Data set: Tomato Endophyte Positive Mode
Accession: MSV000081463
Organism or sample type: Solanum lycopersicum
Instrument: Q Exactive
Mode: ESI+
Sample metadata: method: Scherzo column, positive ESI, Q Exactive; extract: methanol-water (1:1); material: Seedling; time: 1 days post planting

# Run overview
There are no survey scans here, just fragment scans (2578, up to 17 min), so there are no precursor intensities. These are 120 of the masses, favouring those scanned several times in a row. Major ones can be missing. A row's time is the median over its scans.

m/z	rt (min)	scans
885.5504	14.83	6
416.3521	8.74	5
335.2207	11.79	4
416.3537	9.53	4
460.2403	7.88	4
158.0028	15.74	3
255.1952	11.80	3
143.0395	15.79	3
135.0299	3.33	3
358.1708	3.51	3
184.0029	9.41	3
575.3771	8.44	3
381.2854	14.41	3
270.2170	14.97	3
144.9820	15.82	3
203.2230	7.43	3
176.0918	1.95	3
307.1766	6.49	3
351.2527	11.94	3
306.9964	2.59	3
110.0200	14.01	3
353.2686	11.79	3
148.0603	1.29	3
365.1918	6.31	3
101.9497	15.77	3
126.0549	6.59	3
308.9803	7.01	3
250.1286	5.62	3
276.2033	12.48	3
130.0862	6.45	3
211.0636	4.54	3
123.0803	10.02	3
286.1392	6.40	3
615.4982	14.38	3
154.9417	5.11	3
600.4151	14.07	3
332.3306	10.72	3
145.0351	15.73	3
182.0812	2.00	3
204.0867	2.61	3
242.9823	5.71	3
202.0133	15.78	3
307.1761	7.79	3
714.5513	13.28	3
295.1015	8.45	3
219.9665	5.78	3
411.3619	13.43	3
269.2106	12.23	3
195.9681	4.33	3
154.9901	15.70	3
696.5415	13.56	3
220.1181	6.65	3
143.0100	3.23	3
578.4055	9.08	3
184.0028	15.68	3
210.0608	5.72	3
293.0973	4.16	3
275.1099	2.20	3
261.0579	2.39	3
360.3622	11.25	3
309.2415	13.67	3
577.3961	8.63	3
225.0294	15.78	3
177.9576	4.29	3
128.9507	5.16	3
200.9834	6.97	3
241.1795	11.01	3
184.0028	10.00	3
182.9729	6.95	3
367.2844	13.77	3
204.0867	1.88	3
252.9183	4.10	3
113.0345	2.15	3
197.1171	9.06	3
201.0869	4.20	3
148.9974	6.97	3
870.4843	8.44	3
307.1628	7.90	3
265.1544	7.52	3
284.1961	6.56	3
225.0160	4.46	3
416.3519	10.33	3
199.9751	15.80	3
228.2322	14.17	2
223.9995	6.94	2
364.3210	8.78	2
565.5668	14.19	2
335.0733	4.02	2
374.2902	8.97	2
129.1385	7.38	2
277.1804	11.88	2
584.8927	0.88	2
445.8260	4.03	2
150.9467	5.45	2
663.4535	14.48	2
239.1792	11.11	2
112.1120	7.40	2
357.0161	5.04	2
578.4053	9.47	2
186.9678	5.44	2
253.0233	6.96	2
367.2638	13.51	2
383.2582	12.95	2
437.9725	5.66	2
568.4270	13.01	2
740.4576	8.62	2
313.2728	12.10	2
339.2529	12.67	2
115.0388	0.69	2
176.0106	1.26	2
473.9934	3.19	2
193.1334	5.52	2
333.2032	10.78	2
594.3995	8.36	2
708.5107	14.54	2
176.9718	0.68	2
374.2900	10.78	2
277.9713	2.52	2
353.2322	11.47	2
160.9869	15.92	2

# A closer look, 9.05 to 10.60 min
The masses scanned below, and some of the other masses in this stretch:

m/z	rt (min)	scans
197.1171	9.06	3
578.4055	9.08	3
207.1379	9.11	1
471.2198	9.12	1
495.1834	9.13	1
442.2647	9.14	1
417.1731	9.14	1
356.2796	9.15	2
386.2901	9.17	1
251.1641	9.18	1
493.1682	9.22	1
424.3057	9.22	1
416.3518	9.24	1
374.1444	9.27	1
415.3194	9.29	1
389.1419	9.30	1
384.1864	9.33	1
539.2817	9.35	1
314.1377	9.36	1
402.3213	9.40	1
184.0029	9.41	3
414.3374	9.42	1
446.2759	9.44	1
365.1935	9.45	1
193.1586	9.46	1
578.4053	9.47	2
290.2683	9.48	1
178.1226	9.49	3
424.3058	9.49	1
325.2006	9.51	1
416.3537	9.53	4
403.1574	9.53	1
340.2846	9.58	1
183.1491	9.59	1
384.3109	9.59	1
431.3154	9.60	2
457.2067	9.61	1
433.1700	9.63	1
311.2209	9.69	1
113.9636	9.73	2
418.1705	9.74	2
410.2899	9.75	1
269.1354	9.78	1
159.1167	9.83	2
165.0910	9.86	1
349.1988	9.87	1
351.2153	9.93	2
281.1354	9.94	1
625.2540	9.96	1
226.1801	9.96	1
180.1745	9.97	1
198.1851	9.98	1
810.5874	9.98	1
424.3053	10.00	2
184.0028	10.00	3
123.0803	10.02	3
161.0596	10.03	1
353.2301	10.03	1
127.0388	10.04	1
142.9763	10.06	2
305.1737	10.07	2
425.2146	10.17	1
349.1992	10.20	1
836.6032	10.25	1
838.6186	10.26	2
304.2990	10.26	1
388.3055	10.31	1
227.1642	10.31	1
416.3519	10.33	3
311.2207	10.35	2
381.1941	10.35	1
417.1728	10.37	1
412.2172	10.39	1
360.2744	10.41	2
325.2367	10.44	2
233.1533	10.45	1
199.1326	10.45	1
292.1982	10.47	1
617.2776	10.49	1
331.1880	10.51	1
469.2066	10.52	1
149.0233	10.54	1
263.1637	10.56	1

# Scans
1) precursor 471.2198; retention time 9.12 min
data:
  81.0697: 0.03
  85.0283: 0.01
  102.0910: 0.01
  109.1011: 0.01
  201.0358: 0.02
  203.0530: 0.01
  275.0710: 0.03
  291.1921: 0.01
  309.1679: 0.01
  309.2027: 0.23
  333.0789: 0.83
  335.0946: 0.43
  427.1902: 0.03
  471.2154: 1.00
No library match. Formula: undetermined.

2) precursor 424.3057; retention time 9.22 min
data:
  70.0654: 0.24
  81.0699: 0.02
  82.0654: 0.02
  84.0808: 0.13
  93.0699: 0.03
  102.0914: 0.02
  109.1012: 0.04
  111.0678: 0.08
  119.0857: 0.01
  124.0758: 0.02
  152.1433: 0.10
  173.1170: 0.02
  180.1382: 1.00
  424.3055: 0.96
Ion formula probably C24H42NO5+. Another ion of the same compound would help confirm this. Estimated probability 0.65.
Assigned peaks:
- 70.0654 C4H8N+
- 84.0808 C5H10N+
- 152.1433 C10H18N+
- 180.1382 C11H18NO+
- 424.3055 C24H42NO5+ precursor

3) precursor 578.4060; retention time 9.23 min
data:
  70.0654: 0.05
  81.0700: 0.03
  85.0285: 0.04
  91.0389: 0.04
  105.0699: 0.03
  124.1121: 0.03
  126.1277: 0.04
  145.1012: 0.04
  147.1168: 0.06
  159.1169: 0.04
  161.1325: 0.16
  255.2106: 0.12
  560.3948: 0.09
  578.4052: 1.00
The ion is C33H56NO7+. Estimated probability 0.98. Likely class: Steroids and steroid derivatives.
Assigned peaks:
- 70.0654 C4H8N+
- 81.0700 C6H9+
- 85.0285 C4H5O2+
- 91.0389 C3H7O3+
- 105.0699 C8H9+
- 124.1121 C8H14N+
- 126.1277 C8H16N+
- 145.1012 C11H13+
- 147.1168 C11H15+
- 159.1169 C12H15+
- 161.1325 C12H17+
- 255.2106 C19H27+
- 560.3948 C33H54NO6+
- 578.4052 C33H56NO7+ precursor

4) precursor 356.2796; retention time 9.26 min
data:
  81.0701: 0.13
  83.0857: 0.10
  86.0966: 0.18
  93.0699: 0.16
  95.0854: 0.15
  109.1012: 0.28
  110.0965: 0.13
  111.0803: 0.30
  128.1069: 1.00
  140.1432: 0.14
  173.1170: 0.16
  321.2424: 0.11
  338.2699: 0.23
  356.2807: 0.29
The ion is C20H38NO4+. Estimated probability 1.00.
Assigned peaks:
- 81.0701 C6H9+
- 83.0857 C6H11+
- 86.0966 C5H12N+
- 93.0699 C7H9+
- 95.0854 C7H11+
- 109.1012 C8H13+
- 110.0965 C7H12N+
- 111.0803 C7H11O+
- 128.1069 C7H14NO+
- 140.1432 C9H18N+
- 173.1170 C9H17O3+
- 321.2424 C20H33O3+
- 338.2699 C20H36NO3+
- 356.2807 C20H38NO4+ precursor

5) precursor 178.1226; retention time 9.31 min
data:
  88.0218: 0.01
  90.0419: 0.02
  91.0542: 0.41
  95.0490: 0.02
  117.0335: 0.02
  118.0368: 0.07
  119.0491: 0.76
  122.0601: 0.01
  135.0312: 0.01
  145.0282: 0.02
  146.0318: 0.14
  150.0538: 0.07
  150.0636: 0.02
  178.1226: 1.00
The ion is C11H16NO+. Estimated probability 1.00.
Assigned peaks:
- 91.0542 C7H7+
- 119.0491 C8H7O+
- 178.1226 C11H16NO+ precursor
Structure candidates for C11H16NO [M]+, most likely first:
- 0.12 [(E)-2-(4-hydroxyphenyl)ethenyl]-trimethylazanium, C[N+](C)(C)C=Cc1ccc(O)cc1
- 0.10 trimethyl(phenacyl)azanium, C[N+](C)(C)CC(=O)c1ccccc1
- 0.06 trimethyl-(4-methylbenzoyl)azanium, Cc1ccc(C(=O)[N+](C)(C)C)cc1
- 0.05 (2-formylphenyl)methyl-trimethylazanium, C[N+](C)(C)Cc1ccccc1C=O
- 0.67 other

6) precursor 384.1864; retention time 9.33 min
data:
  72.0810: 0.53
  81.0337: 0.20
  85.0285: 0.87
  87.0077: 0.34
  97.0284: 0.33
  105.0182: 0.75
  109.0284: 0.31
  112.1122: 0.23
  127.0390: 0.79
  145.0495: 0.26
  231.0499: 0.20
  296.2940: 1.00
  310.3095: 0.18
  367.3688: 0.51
The ion is C15H30NO10+. Estimated probability 1.00. Likely class: Organooxygen compounds.
Assigned peaks:
- 81.0337 C5H5O+
- 85.0285 C4H5O2+
- 87.0077 C3H3O3+
- 97.0284 C5H5O2+
- 105.0182 C3H5O4+
- 109.0284 C6H5O2+
- 127.0390 C6H7O3+
- 145.0495 C6H9O4+

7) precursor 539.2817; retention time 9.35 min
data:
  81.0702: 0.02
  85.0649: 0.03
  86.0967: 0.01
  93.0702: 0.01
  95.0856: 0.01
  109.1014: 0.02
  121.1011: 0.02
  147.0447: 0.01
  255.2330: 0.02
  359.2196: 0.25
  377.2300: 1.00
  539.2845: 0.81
C26H44NaO10+; most likely C26H44O10 as [M+Na]+. No structure assigned. Estimated probability 0.99.
Assigned peaks:
- 359.2196 C20H32NaO4+
- 377.2300 C20H34NaO5+
- 539.2845 C26H44NaO10+ precursor

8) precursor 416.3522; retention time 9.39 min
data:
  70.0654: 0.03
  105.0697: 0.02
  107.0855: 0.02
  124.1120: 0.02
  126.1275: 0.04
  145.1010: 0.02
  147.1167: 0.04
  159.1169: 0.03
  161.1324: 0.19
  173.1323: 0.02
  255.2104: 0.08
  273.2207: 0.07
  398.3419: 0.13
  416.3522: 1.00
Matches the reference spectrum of Tomatidine. Formula C27H45NO2, ion [M+H]+, structure CC1CCC2(NC1)OC1CC3C4CCC5CC(O)CCC5(C)C4CCC3(C)C1C2C. Belongs to Lipids and lipid-like molecules / Steroids and steroid derivatives.
Assigned peaks:
- 70.0654 C4H8N+
- 105.0697 C8H9+
- 107.0855 C8H11+
- 124.1120 C8H14N+
- 126.1275 C8H16N+
- 145.1010 C11H13+
- 147.1167 C11H15+
- 159.1169 C12H15+
- 161.1324 C12H17+
- 173.1323 C13H17+
- 255.2104 C19H27+
- 273.2207 C19H29O+
- 398.3419 C27H44NO+
- 416.3522 C27H46NO2+ precursor

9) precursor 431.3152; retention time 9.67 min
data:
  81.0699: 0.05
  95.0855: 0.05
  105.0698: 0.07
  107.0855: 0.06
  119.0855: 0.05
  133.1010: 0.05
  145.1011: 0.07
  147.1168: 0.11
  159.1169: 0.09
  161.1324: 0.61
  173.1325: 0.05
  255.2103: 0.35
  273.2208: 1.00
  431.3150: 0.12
C27H43O4+; most likely C27H42O4 as [M+H]+. No structure assigned. Estimated probability 0.94. Likely class: Steroids and steroid derivatives.
Assigned peaks:
- 81.0699 C6H9+
- 95.0855 C7H11+
- 105.0698 C8H9+
- 107.0855 C8H11+
- 119.0855 C9H11+
- 133.1010 C10H13+
- 145.1011 C11H13+
- 147.1168 C11H15+
- 159.1169 C12H15+
- 161.1324 C12H17+
- 173.1325 C13H17+
- 255.2103 C19H27+
- 273.2208 C19H29O+
- 431.3150 C27H43O4+ precursor

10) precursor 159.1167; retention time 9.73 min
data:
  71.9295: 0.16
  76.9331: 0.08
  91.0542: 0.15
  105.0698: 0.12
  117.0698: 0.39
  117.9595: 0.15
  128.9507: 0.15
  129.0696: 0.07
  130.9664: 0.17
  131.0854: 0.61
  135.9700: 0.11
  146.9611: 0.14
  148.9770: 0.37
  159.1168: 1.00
Ion formula probably C12H15+.

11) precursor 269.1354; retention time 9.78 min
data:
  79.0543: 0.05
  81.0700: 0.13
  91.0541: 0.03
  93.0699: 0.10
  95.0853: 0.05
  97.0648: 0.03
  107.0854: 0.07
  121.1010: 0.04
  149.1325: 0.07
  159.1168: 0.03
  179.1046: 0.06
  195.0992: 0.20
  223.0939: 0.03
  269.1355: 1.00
C12H22NaO5+; most likely C12H22O5 as [M+Na]+. No structure assigned. Estimated probability 0.96.
Assigned peaks:
- 79.0543 C6H7+
- 81.0700 C6H9+
- 91.0541 C7H7+
- 93.0699 C7H9+
- 95.0853 C7H11+
- 97.0648 C6H9O+
- 107.0854 C8H11+
- 121.1010 C9H13+
- 149.1325 C11H17+
- 179.1046 C9H16NaO2+
- 195.0992 C9H16NaO3+
- 223.0939 C10H16NaO4+
- 269.1355 C12H22NaO5+ precursor

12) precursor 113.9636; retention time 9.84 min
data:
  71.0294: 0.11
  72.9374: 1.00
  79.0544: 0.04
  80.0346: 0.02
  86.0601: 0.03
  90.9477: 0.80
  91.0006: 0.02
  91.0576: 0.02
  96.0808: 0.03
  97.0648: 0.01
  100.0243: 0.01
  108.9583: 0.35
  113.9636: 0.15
Probably not a sample metabolite as such: iron adduct ion, FeC2H4NO+. Estimated probability 0.97.

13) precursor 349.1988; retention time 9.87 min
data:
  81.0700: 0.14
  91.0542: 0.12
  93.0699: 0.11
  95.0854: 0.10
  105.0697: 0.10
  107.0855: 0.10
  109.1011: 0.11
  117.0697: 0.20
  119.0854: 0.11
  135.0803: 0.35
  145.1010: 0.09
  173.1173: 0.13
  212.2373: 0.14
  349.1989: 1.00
Ion formula probably C18H30NaO5+. A better scan would help confirm this. Estimated probability 0.75.
Assigned peaks:
- 81.0700 C6H9+
- 91.0542 C7H7+
- 93.0699 C7H9+
- 95.0854 C7H11+
- 105.0697 C8H9+
- 107.0855 C8H11+
- 109.1011 C8H13+
- 117.0697 C9H9+
- 119.0854 C9H11+
- 135.0803 C9H11O+
- 145.1010 C11H13+
- 173.1173 C9H17O3+
- 349.1989 C18H30NaO5+ precursor

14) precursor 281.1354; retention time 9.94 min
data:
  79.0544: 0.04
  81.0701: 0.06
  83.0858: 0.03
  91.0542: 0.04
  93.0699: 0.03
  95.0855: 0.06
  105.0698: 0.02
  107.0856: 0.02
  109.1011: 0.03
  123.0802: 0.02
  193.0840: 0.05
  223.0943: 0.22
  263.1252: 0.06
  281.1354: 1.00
Ion formula probably C13H22NaO5+. Estimated probability 0.60.
Assigned peaks:
- 79.0544 C6H7+
- 81.0701 C6H9+
- 83.0858 C6H11+
- 91.0542 C7H7+
- 93.0699 C7H9+
- 95.0855 C7H11+
- 105.0698 C8H9+
- 107.0856 C8H11+
- 109.1011 C8H13+
- 123.0802 C8H11O+
- 193.0840 C9H14NaO3+
- 223.0943 C10H16NaO4+
- 263.1252 C13H20NaO4+
- 281.1354 C13H22NaO5+ precursor

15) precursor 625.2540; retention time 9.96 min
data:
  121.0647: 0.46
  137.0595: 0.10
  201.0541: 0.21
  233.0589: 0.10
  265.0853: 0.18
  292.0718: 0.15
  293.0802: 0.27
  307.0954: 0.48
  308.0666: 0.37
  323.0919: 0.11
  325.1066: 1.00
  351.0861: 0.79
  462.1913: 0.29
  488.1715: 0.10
[M+H]+ of C36H36N2O8; best candidate, uncertain: Grossamide or its isomer, COc1cc(C2Oc3c(OC)cc(C=CC(=O)NCCc4ccc(O)cc4)cc3C2C(=O)NCCc2ccc(O)cc2)ccc1O. Estimated probability 0.54.
Assigned peaks:
- 121.0647 C8H9O+
- 137.0595 C8H9O2+
- 201.0541 C12H9O3+
- 233.0589 C16H9O2+
- 265.0853 C17H13O3+
- 292.0718 C18H12O4+•
- 293.0802 C18H13O4+
- 307.0954 C19H15O4+
- 308.0666 C18H12O5+•
- 323.0919 C19H15O5+
- 325.1066 C19H17O5+
- 351.0861 C20H15O6+
- 462.1913 C27H28NO6+
- 488.1715 C28H26NO7+
Structure candidates for C36H36N2O8 [M+H]+, most likely first:
- 0.54 Grossamide or its isomer, COc1cc(C2Oc3c(OC)cc(C=CC(=O)NCCc4ccc(O)cc4)cc3C2C(=O)NCCc2ccc(O)cc2)ccc1O
- 0.03 COc1cc(C=C(C(=O)NCCc2ccc(O)cc2)C(=Cc2ccc(O)c(OC)c2)C(=O)NCCc2ccc(O)cc2)ccc1O
- 0.43 other

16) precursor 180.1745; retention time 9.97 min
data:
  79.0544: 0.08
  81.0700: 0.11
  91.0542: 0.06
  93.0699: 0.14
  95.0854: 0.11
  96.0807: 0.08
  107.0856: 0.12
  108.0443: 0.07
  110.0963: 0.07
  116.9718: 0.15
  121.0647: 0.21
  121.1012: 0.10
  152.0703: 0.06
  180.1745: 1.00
The ion is C12H22N+. Possibly formed in the source. Estimated probability 0.98.
Assigned peaks:
- 79.0544 C6H7+
- 81.0700 C6H9+
- 91.0542 C7H7+
- 93.0699 C7H9+
- 95.0854 C7H11+
- 96.0807 C6H10N+
- 107.0856 C8H11+
- 110.0963 C7H12N+
- 121.1012 C9H13+
- 180.1745 C12H22N+ precursor

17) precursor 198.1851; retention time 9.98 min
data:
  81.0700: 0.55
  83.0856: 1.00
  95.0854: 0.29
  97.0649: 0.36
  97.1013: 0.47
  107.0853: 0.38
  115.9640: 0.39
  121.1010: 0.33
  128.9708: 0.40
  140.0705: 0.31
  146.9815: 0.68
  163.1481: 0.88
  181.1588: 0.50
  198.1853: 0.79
The ion is C12H24NO+. Estimated probability 1.00.
Assigned peaks:
- 81.0700 C6H9+
- 83.0856 C6H11+
- 95.0854 C7H11+
- 97.0649 C6H9O+
- 97.1013 C7H13+
- 107.0853 C8H11+
- 121.1010 C9H13+
- 163.1481 C12H19+
- 181.1588 C12H21O+
- 198.1853 C12H24NO+ precursor

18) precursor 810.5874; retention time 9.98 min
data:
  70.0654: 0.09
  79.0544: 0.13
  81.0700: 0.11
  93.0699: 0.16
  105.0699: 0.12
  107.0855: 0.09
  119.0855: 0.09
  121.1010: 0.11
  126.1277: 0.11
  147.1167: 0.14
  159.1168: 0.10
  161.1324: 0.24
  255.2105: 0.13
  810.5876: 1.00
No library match. Formula: undetermined. Low-mass fragments fit 161.1324 C12H17+, 159.1168 C12H15+, 147.1167 C11H15+, 126.1277 C8H16N+, 121.1010 C9H13+, 119.0855 C9H11+, 107.0855 C8H11+, 105.0699 C8H9+, 93.0699 C7H9+, 81.0700 C6H9+, 79.0544 C6H7+, 70.0654 C4H8N+.

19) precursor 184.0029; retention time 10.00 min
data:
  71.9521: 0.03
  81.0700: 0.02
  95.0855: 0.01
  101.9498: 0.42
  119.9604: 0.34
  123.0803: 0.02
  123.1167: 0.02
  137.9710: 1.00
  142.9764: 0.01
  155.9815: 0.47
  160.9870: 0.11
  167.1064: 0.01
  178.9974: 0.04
Reads as inorganic or metal-containing ion. Estimated probability 0.80.

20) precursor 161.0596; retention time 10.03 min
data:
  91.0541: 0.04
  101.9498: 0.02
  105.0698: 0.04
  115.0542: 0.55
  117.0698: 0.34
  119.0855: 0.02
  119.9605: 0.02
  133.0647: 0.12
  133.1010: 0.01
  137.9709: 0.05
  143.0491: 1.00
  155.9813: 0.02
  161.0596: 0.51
C10H9O2+; most likely C10H8O2 as [M+H]+. No structure assigned. Estimated probability 0.88.
Assigned peaks:
- 115.0542 C9H7+
- 117.0698 C9H9+
- 133.0647 C9H9O+
- 143.0491 C10H7O+
- 161.0596 C10H9O2+ precursor

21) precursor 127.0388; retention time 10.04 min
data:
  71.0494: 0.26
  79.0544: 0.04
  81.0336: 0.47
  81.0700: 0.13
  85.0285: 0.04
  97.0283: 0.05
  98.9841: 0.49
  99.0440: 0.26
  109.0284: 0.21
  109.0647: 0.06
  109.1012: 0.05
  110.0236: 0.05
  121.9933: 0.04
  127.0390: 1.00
The ion is C6H7O3+. Estimated probability 1.00.
Assigned peaks:
- 71.0494 C4H7O+
- 81.0336 C5H5O+
- 85.0285 C4H5O2+
- 97.0283 C5H5O2+
- 99.0440 C5H7O2+
- 109.0284 C6H5O2+
- 127.0390 C6H7O3+ precursor

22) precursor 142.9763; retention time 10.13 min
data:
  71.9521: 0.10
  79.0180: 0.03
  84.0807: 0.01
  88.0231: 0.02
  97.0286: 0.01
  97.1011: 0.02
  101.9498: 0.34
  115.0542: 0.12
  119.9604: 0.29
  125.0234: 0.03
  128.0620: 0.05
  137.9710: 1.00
Reads as inorganic or metal-containing ion. Estimated probability 0.80.

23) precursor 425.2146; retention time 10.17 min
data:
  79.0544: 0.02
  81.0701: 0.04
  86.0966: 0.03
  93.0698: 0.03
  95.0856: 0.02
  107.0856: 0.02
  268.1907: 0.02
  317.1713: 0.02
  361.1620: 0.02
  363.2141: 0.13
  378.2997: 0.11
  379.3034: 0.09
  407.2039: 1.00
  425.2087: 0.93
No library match. Formula candidates: C17H33N2O10+, score 0.16. Mass differences fit H2O to 407.2039.

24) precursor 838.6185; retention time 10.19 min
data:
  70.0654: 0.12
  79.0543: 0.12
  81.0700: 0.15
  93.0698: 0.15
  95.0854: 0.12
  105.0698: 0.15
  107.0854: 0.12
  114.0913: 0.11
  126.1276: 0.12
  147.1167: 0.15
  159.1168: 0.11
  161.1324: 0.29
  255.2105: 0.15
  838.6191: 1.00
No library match. Formula: undetermined. Low-mass fragments fit 161.1324 C12H17+, 159.1168 C12H15+, 147.1167 C11H15+, 126.1276 C8H16N+, 114.0913 C6H12NO+, 107.0854 C8H11+, 105.0698 C8H9+, 95.0854 C7H11+, 93.0698 C7H9+, 81.0700 C6H9+, 79.0543 C6H7+, 70.0654 C4H8N+.

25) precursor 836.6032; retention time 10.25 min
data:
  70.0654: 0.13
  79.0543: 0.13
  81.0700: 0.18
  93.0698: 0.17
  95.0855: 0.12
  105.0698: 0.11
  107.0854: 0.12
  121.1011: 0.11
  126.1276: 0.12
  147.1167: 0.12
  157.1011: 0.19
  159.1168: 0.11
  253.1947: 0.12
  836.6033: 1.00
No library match. Formula: undetermined. Low-mass fragments fit 159.1168 C12H15+, 157.1011 C12H13+, 147.1167 C11H15+, 126.1276 C8H16N+, 121.1011 C9H13+, 107.0854 C8H11+, 105.0698 C8H9+, 95.0855 C7H11+, 93.0698 C7H9+, 81.0700 C6H9+, 79.0543 C6H7+, 70.0654 C4H8N+.

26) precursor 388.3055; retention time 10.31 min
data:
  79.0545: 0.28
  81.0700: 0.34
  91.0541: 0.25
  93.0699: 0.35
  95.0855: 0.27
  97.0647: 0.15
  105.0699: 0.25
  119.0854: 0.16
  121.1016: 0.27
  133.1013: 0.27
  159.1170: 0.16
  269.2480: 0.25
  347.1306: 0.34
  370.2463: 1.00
Ion formula probably C21H42NO5+. This spectrum alone may not be enough to confirm it. Estimated probability 0.59.
Assigned peaks:
- 79.0545 C6H7+
- 81.0700 C6H9+
- 91.0541 C7H7+
- 93.0699 C7H9+
- 95.0855 C7H11+
- 97.0647 C6H9O+
- 105.0699 C8H9+
- 119.0854 C9H11+
- 121.1016 C9H13+
- 133.1013 C10H13+
- 159.1170 C12H15+
- 269.2480 C17H33O2+

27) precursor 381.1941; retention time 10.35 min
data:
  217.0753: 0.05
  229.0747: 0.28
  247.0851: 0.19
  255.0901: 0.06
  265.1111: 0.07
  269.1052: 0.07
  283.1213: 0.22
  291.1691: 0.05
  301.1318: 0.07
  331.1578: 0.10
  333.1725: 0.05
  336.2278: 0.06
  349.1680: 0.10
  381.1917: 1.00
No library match. Formula: undetermined. Mass differences fit CH4O to 349.1680.

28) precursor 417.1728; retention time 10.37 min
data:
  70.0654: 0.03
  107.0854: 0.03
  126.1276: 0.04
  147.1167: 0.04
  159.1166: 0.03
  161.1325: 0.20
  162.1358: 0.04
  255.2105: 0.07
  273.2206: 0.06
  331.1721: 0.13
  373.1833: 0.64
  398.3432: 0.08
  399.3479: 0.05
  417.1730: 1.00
Ion formula probably C17H30NaO10+. Estimated probability 0.59.
Assigned peaks:
- 107.0854 C8H11+
- 147.1167 C11H15+
- 159.1166 C12H15+
- 161.1325 C12H17+
- 331.1721 C14H28NaO7+
- 373.1833 C16H30NaO8+
- 417.1730 C17H30NaO10+ precursor

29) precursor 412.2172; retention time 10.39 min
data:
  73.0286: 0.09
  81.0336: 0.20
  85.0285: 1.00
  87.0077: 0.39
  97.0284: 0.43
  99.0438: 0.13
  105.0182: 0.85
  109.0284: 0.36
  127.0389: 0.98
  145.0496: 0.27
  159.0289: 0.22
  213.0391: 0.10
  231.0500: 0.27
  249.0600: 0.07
C17H34NO10+; most likely C17H30O10 as [M+NH4]+. No structure assigned. Estimated probability 0.94.
Assigned peaks:
- 73.0286 C3H5O2+
- 81.0336 C5H5O+
- 85.0285 C4H5O2+
- 87.0077 C3H3O3+
- 97.0284 C5H5O2+
- 99.0438 C5H7O2+
- 105.0182 C3H5O4+
- 109.0284 C6H5O2+
- 127.0389 C6H7O3+
- 145.0496 C6H9O4+
- 159.0289 C6H7O5+
- 213.0391 C9H9O6+

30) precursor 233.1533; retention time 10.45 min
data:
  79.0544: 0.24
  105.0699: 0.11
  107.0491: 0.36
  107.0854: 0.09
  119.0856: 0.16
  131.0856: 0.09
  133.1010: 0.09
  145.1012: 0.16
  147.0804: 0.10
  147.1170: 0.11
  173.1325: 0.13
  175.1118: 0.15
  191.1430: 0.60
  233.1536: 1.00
The ion is C15H21O2+. Estimated probability 1.00.
Assigned peaks:
- 79.0544 C6H7+
- 105.0699 C8H9+
- 107.0491 C7H7O+
- 107.0854 C8H11+
- 119.0856 C9H11+
- 131.0856 C10H11+
- 133.1010 C10H13+
- 145.1012 C11H13+
- 147.0804 C10H11O+
- 147.1170 C11H15+
- 173.1325 C13H17+
- 175.1118 C12H15O+
- 191.1430 C13H19O+
- 233.1536 C15H21O2+ precursor

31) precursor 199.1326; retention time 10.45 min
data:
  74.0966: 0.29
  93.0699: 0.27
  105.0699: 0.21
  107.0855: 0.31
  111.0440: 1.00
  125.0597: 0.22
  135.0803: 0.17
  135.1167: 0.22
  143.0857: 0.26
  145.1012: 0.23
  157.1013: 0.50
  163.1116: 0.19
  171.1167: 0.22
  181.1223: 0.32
C11H19O3+; most likely C11H18O3 as [M+H]+. No structure assigned. Estimated probability 0.85.
Assigned peaks:
- 93.0699 C7H9+
- 105.0699 C8H9+
- 107.0855 C8H11+
- 111.0440 C6H7O2+
- 125.0597 C7H9O2+
- 135.0803 C9H11O+
- 135.1167 C10H15+
- 145.1012 C11H13+
- 163.1116 C11H15O+
- 181.1223 C11H17O2+

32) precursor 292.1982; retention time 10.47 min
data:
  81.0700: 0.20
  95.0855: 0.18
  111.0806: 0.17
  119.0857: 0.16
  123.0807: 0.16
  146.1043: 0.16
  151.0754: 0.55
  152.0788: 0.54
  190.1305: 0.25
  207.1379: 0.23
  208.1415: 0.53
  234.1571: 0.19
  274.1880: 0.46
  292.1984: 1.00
The ion is C18H27O3+. The selected precursor is its M+1 isotope peak.

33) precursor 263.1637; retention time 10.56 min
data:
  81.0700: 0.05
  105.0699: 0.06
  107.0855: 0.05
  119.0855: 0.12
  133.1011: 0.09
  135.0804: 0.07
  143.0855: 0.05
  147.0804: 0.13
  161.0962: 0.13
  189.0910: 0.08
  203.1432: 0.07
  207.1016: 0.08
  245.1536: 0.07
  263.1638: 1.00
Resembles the [M+H-H2O]+ spectrum of 9,9a-dihydroxy-3,4a,5-trimethyl-5,6,7,8,8a,9-hexahydro-4H-benzo[f][1]benzofuran-2-one (CC1=C2CC3(C)C(C)CCCC3C(O)C2(O)OC1=O, m/z 249.1485); the precursor differs by +CH2. Ion formula C16H23O3+. Treat the relationship as a lead only.
Assigned peaks:
- 81.0700 C6H9+
- 105.0699 C8H9+
- 107.0855 C8H11+
- 119.0855 C9H11+
- 133.1011 C10H13+
- 135.0804 C9H11O+
- 143.0855 C11H11+
- 147.0804 C10H11O+
- 161.0962 C11H13O+
- 189.0910 C12H13O2+
- 203.1432 C14H19O+
- 245.1536 C16H21O2+
- 263.1638 C16H23O3+ precursor

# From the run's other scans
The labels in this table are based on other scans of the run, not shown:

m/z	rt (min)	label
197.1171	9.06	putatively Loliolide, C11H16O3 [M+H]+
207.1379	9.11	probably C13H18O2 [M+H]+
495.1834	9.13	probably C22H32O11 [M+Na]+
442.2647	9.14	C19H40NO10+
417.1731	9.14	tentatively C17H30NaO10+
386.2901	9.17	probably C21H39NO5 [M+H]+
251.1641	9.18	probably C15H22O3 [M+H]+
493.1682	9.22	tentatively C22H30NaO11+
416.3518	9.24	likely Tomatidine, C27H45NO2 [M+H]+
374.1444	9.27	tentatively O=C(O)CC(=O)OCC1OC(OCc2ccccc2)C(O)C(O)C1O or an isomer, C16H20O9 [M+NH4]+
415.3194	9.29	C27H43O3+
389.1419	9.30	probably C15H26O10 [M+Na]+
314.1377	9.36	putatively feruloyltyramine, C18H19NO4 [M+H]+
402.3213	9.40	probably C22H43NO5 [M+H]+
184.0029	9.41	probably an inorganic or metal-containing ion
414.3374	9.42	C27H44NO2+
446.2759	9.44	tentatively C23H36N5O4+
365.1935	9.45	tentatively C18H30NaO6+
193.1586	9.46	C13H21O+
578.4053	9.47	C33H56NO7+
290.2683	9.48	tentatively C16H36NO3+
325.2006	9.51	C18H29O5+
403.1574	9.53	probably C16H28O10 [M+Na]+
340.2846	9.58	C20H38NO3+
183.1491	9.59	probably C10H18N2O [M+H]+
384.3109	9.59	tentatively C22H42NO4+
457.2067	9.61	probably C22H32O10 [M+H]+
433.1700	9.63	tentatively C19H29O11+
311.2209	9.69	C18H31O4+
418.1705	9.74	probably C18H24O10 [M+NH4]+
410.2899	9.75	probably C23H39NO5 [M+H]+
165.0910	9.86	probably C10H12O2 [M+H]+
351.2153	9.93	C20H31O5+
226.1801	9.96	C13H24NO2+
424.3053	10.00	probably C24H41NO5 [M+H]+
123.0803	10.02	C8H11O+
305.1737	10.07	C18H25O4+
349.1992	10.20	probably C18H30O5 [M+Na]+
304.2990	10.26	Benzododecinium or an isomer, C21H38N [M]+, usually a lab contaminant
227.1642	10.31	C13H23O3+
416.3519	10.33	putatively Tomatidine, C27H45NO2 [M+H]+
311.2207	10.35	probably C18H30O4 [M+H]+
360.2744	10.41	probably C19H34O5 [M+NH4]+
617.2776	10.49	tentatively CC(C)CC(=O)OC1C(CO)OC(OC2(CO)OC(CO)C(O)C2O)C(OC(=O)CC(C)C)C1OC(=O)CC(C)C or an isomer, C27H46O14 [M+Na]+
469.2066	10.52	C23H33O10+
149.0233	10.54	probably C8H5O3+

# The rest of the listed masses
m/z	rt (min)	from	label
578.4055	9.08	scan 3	C33H56NO7+
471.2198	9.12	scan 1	unknown
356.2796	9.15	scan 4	C20H38NO4+
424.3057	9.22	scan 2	tentatively C24H42NO5+
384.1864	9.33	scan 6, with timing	probably [M+NH4]+ of the molecule that gives 389.1419 (C15H26O10)
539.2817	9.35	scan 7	probably C26H44O10 [M+Na]+
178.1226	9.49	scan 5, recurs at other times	C11H16NO+ (perhaps background, or a peak's tail)
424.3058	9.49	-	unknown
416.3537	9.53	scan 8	putatively Tomatidine, C27H45NO2 [M+H]+
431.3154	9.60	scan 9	probably C27H42O4 [M+H]+
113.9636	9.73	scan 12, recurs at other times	probably an iron adduct ion (perhaps background, or a peak's tail)
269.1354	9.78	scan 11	probably C12H22O5 [M+Na]+
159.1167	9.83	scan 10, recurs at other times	tentatively C12H15+ (perhaps background, or a peak's tail)
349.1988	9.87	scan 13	tentatively C18H30NaO5+
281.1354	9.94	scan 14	tentatively C13H22NaO5+
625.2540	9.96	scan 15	tentatively Grossamide or its isomer, C36H36N2O8 [M+H]+
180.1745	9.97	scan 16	C12H22N+
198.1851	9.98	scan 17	C12H24NO+
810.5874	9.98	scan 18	unknown
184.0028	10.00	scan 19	probably an inorganic or metal-containing ion
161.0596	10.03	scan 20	probably C10H8O2 [M+H]+
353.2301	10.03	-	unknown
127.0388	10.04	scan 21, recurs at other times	C6H7O3+ (perhaps background, or a peak's tail)
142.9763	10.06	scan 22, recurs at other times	probably an inorganic or metal-containing ion (perhaps background, or a peak's tail)
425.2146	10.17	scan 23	unknown
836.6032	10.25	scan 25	unknown
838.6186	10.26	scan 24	unknown
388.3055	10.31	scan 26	tentatively C21H42NO5+
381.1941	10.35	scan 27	unknown
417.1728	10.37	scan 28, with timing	probably [M+Na]+ of the molecule that gives 412.2172 (C17H30O10)
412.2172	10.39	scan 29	probably C17H30O10 [M+NH4]+
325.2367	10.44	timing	probably [M+H-H2O]+ of the molecule that gives 360.2744 (C19H34O5)
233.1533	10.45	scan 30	C15H21O2+
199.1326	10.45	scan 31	probably C11H18O3 [M+H]+
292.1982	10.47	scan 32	perhaps an isotope peak of C18H27O3+
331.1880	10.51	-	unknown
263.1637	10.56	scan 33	C16H23O3+

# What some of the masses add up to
- At 9.30 min, 2 masses probably come from one molecule, C15H26O10: 389.1419 [M+Na]+ and 384.1864 [M+NH4]+.
- At 10.39 min, 2 masses probably come from one molecule, C17H30O10: 412.2172 [M+NH4]+ and 417.1728 [M+Na]+.
- At 10.41 min, 2 masses probably come from one molecule, C19H34O5: 360.2744 [M+NH4]+ and 325.2367 [M+H-H2O]+.